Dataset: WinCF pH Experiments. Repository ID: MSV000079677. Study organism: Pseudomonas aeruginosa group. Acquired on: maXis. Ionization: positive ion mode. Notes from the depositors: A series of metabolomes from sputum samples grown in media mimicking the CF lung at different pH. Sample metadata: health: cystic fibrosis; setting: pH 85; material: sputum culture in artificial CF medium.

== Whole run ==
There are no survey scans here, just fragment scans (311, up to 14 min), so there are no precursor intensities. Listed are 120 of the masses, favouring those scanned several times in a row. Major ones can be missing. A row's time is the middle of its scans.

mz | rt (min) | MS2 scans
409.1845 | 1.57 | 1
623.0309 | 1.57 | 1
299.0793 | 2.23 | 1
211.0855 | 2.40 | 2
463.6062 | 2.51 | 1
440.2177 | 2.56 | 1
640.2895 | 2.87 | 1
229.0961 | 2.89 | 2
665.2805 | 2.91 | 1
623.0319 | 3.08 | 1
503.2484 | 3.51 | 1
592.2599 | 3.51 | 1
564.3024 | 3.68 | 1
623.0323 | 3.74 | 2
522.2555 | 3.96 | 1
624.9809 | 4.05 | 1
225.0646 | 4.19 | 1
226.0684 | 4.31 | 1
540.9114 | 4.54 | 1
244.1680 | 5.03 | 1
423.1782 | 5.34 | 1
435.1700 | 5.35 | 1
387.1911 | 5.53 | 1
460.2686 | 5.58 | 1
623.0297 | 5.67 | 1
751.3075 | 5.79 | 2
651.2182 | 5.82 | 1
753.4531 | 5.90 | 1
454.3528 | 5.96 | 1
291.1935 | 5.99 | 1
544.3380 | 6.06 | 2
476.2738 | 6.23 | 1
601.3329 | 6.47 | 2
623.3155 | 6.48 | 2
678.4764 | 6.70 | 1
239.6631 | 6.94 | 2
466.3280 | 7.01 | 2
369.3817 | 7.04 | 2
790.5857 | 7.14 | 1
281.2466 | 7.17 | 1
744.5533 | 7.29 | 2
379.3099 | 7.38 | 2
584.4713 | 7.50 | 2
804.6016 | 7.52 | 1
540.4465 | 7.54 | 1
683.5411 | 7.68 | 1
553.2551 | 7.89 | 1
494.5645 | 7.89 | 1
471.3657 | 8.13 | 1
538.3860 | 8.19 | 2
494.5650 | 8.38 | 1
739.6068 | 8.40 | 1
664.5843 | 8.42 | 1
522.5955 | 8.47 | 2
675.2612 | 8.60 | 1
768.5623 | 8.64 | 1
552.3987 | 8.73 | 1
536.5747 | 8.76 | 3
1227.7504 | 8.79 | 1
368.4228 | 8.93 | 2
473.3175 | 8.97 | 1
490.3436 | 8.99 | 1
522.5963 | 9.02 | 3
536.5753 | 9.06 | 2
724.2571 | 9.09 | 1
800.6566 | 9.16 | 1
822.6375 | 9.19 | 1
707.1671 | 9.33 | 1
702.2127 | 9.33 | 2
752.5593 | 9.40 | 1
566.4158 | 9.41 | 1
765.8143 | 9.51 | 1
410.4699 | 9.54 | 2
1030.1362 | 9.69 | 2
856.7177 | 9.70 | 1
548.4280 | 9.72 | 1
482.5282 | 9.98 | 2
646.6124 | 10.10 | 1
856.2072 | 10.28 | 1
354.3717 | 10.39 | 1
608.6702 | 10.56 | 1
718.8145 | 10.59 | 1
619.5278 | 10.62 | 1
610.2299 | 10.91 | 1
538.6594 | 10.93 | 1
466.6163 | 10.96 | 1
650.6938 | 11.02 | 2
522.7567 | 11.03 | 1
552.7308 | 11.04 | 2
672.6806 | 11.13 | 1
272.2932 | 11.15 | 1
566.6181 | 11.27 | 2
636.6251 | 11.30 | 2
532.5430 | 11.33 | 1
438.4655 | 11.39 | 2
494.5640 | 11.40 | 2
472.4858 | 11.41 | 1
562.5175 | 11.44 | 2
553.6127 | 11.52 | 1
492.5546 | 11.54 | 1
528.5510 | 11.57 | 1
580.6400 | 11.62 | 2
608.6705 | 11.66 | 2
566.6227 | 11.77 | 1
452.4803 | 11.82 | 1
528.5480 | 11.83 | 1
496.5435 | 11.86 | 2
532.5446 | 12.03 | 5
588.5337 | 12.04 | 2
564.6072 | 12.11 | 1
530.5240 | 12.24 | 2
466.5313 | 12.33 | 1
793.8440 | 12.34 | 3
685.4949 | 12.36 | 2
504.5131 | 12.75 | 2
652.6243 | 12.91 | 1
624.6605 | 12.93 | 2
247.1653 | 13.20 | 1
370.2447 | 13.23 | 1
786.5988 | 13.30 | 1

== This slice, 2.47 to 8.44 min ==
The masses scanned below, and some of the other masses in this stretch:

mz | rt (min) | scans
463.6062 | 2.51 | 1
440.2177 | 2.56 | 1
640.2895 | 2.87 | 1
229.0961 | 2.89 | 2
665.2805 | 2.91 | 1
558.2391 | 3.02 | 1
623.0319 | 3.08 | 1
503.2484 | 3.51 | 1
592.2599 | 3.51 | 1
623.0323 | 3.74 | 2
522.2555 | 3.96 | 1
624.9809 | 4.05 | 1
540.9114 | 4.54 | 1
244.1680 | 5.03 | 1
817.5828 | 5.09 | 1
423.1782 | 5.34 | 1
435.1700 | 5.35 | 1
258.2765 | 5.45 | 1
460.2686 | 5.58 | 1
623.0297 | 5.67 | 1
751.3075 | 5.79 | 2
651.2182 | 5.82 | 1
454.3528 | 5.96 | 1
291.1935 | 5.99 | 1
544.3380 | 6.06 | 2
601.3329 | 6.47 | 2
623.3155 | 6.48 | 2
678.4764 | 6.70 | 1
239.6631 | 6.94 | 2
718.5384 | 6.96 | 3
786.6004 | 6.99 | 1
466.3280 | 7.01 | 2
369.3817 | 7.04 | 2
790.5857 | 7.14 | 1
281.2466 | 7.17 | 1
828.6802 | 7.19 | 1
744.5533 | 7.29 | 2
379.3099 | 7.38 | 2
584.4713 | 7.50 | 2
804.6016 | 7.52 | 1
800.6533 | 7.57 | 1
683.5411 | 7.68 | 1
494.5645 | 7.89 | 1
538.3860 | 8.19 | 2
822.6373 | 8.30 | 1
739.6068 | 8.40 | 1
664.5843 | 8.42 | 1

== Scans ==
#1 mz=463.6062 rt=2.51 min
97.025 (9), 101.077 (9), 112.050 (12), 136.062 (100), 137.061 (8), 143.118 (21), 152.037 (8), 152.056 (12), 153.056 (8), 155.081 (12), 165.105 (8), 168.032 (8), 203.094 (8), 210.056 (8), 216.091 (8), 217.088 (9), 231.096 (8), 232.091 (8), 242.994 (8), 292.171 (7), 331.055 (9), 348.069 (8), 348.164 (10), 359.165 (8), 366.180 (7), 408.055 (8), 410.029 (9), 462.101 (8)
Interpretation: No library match. No confident formula. Small ions: 143.118 C7H15N2O+, 137.061 C8H9O2+.

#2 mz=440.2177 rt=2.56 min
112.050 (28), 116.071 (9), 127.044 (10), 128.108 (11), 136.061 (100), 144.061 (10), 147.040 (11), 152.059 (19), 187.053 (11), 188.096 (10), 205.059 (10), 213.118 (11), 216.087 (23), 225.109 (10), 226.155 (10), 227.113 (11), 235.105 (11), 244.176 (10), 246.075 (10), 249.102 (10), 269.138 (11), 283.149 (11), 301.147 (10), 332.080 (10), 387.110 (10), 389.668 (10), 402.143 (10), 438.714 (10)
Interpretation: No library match. No confident formula. Small ions: 116.071 C5H10NO2+, 112.050 C4H6N3O+.

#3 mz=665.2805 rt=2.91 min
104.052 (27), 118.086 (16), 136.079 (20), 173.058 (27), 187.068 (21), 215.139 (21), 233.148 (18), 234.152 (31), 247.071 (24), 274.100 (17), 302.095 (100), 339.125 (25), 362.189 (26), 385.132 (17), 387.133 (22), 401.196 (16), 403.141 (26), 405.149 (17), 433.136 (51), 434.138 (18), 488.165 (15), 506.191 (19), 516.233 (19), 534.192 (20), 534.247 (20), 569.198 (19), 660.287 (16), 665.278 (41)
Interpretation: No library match. No confident formula. Small ions: 118.086 C5H12NO2+.

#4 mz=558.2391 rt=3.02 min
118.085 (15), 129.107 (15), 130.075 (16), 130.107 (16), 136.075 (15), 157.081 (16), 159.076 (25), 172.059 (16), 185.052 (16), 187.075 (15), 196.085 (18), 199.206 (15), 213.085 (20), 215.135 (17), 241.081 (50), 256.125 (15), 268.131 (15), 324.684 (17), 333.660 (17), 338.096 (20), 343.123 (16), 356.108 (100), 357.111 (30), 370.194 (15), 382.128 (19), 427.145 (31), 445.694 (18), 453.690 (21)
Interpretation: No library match. No confident formula. Small ions: 159.076 C6H11N2O3+, 118.085 C5H12NO2+.

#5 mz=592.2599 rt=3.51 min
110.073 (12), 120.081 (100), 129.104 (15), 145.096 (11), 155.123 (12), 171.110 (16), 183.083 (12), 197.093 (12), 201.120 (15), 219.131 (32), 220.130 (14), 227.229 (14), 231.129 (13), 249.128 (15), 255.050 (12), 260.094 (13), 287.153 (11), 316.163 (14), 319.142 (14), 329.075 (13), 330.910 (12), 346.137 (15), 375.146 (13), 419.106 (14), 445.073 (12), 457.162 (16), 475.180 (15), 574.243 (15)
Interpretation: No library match. No confident formula. Small ions: 145.096 C6H13N2O2+, 120.081 C8H10N+. Possible markers: 120.081 (phenylalanine immonium).

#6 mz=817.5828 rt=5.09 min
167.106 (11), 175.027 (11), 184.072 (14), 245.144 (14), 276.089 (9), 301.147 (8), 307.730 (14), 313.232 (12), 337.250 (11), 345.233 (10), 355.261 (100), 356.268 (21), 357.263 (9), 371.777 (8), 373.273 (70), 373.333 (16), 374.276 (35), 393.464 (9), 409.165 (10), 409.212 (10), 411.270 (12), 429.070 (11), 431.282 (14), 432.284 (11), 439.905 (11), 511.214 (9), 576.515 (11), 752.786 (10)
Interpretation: The ion is C48H81O10+.
Annotated peaks:
m/z 432.284 C26H40O5+•
m/z 411.270 C30H35O+
m/z 409.165 C24H25O6+
m/z 373.333 C22H45O4+
m/z 373.273 C24H37O3+
m/z 355.261 C24H35O2+
m/z 337.250 C24H33O+
m/z 301.147 C11H25O9+
m/z 167.106 C10H15O2+

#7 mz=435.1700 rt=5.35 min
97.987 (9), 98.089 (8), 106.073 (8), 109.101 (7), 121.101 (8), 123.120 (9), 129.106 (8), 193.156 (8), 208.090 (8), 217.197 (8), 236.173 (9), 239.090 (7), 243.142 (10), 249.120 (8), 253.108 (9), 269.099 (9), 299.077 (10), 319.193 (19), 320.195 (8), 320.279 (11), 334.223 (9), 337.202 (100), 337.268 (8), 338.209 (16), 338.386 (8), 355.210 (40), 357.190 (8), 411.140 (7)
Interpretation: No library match. No confident formula. Small ions: 121.101 C9H13+, 109.101 C8H13+.

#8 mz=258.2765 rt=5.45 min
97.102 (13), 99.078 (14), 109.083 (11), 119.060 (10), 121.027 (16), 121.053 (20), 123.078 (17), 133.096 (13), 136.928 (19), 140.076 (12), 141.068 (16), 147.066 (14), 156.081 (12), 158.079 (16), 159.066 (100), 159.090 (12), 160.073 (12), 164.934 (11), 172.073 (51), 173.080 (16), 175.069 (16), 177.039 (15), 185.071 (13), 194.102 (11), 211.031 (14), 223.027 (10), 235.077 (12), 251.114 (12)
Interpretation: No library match. No confident formula.

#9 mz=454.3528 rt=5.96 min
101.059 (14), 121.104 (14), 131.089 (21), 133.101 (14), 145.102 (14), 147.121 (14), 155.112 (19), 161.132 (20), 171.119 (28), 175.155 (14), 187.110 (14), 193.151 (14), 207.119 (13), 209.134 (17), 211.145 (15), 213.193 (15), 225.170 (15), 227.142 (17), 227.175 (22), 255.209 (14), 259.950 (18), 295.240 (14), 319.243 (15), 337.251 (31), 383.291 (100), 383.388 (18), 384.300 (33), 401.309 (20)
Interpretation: Ion formula probably C26H48NO5+. Some main peaks are unassigned, so the spectrum may be mixed.

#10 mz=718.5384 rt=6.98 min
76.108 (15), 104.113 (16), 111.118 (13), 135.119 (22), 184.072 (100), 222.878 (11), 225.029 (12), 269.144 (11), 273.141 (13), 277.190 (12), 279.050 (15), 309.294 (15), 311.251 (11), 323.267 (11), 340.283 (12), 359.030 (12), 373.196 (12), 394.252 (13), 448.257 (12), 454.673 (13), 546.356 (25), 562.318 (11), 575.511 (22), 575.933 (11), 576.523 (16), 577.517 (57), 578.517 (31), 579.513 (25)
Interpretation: The ion is C39H77NO8P+. Likely class: Glycerophospholipids.
Annotated peaks:
m/z 578.517 C36H68NO4+ loss of C3H9O4P
m/z 577.517 C37H69O4+ loss of C2H8NO4P
m/z 546.356 C28H53NO7P+ loss of C11H24O
m/z 340.283 C20H38NO3+
m/z 184.072 C5H15NO4P+

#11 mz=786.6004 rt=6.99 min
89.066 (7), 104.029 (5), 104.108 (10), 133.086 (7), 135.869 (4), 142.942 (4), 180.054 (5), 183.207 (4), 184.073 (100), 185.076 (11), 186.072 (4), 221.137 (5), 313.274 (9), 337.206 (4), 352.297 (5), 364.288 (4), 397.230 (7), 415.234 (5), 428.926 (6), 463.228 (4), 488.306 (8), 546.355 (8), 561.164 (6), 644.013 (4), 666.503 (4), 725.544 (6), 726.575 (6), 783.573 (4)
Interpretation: [M+H]+ of PC 36:2, C44H84NO8P (rule-based lipid annotation).
Annotated peaks:
m/z 726.575 C42H81NO6P+ loss of C2H4O2
m/z 725.544 C42H78O7P+ loss of C2H7NO
m/z 666.503 C35H73NO8P+ loss of C9H12
m/z 546.355 C28H53NO7P+
m/z 352.297 C18H43NO3P+
m/z 313.274 C19H37O3+
m/z 184.073 C5H15NO4P+
m/z 104.108 C5H14NO+

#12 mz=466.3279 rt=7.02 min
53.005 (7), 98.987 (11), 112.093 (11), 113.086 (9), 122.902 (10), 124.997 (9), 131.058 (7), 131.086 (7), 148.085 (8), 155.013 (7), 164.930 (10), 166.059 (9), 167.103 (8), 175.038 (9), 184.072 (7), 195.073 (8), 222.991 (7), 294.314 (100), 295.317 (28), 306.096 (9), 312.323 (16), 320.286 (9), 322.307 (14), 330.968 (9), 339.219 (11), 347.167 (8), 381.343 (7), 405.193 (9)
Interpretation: The ion is C23H49NO6P+. Likely class: Glycerophospholipids.
Annotated peaks:
m/z 294.314 C20H40N+ loss of C3H9O6P
m/z 131.086 C10H11+

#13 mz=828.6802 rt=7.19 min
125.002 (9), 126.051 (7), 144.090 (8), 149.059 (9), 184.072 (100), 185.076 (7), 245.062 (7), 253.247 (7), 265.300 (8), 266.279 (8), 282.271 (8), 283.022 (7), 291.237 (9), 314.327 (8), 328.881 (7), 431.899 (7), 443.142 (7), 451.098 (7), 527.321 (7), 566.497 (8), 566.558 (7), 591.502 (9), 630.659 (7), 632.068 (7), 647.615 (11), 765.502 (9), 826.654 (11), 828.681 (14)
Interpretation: Lipid: PC O-40:2 (C48H94NO7P, [M+H]+).
Annotated peaks:
m/z 828.681 precursor
m/z 647.615 C46H79O+
m/z 184.072 C5H15NO4P+
m/z 149.059 C9H9O2+

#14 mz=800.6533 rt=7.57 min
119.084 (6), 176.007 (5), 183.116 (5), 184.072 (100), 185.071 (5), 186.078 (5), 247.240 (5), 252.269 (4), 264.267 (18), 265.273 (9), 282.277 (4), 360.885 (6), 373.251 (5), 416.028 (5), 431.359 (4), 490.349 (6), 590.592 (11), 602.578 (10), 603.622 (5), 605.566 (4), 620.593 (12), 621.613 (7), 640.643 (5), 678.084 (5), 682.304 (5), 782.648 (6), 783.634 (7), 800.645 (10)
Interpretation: [M+H]+ of PC O-38:2, C46H90NO7P (rule-based lipid annotation).
Annotated peaks:
m/z 800.645 precursor
m/z 282.277 C18H36NO+
m/z 264.267 C18H34N+
m/z 252.269 C17H34N+
m/z 184.072 C5H15NO4P+
m/z 183.116 C14H15+
m/z 119.084 C9H11+

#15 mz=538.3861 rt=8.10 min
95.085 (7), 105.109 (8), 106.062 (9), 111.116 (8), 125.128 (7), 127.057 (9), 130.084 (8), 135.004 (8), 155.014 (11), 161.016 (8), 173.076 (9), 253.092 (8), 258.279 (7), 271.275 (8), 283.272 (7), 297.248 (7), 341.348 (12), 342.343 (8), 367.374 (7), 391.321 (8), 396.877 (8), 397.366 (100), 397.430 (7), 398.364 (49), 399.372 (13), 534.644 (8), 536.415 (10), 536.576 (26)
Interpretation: The ion is C27H57NO7P+. Likely class: Glycerophospholipids.
Annotated peaks:
m/z 398.364 C24H48NO3+ loss of C3H9O4P
m/z 397.366 C25H49O3+ loss of C2H8NO4P
m/z 391.321 C25H43O3+
m/z 258.279 C16H36NO+
m/z 111.116 C8H15+
m/z 95.085 C7H11+

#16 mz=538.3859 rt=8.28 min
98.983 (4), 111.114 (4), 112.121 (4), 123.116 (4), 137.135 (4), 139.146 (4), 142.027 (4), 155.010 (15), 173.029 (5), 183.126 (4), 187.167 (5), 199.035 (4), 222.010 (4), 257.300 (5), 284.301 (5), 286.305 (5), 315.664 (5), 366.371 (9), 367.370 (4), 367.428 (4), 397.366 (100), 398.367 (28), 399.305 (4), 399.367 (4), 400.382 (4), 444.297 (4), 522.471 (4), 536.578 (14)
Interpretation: lysophosphatidylethanolamine; LPE 22:0; C27H56NO7P; [M+H]+.
Annotated peaks:
m/z 397.366 C25H49O3+ loss of C2H8NO4P
m/z 366.371 C24H48NO+ loss of C3H9O6P
m/z 155.010 C3H8O5P+

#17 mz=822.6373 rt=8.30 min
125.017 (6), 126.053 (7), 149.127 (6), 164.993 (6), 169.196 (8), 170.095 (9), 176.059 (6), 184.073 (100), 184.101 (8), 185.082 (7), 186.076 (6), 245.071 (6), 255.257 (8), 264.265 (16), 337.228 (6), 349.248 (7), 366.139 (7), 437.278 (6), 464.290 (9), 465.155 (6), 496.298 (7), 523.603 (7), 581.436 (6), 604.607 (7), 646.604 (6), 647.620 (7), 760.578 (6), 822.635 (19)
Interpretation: ether phosphatidylcholine; PC O-40:5; C48H88NO7P; [M+H]+. Only the total of carbons and double bonds is known.
Annotated peaks:
m/z 822.635 precursor
m/z 349.248 C18H38O4P+
m/z 185.082 C9H13O4+
m/z 184.073 C5H15NO4P+
m/z 170.095 C5H17NO3P+

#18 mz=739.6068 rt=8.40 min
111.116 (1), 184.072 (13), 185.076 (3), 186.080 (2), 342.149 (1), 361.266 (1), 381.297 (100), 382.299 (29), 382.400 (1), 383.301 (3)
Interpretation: The ion is C42H84NaO8+.

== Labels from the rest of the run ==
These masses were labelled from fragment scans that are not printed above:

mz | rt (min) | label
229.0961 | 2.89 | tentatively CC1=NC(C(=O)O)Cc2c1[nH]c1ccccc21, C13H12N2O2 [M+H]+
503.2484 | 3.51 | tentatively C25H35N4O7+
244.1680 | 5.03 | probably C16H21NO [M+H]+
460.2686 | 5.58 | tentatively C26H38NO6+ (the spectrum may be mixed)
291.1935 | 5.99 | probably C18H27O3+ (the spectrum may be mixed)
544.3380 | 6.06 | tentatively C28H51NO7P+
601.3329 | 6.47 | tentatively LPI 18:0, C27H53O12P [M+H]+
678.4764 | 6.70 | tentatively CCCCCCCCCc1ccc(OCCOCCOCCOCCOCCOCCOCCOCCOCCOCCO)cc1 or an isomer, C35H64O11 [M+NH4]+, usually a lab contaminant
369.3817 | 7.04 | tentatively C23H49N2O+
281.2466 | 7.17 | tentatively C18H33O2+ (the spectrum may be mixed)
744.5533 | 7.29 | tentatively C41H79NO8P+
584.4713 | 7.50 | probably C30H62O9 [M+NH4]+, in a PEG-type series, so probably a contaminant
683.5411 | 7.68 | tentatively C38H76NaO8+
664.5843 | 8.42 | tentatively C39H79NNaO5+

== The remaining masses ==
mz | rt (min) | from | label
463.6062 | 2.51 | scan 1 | unlabelled
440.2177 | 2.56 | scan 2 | unlabelled
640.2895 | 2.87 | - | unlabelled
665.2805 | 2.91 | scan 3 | unlabelled
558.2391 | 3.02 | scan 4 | unlabelled
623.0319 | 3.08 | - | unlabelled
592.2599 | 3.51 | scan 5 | unlabelled
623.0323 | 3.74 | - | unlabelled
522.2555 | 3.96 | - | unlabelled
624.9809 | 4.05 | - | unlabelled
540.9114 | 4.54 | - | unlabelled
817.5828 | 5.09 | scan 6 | C48H81O10+
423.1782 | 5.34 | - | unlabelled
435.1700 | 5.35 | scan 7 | unlabelled
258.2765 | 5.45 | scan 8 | unlabelled
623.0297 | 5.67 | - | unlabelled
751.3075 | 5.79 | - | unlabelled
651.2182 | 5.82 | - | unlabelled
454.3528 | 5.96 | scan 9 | tentatively C26H48NO5+ (the spectrum may be mixed)
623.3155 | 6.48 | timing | probably [M+Na]+ of the molecule that gives 601.3329 (tentatively LPI 18:0)
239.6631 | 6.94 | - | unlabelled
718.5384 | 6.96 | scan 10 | C39H77NO8P+
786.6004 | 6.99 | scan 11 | PC 36:2, C44H84NO8P [M+H]+
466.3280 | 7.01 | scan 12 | C23H49NO6P+
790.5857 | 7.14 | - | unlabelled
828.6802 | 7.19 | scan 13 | PC O-40:2, C48H94NO7P [M+H]+
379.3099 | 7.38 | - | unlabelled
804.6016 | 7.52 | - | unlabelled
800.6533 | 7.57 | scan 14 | PC O-38:2, C46H90NO7P [M+H]+
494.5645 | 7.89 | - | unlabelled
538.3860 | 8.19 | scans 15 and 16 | LPE 22:0, C27H56NO7P [M+H]+
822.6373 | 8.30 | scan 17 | PC O-40:5, C48H88NO7P [M+H]+
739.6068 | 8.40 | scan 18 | C42H84NaO8+

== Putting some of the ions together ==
- At 6.47 min, 2 masses probably come from one molecule, tentatively LPI 18:0 (C27H53O12P): 601.3329 [M+H]+ and 623.3155 [M+Na]+.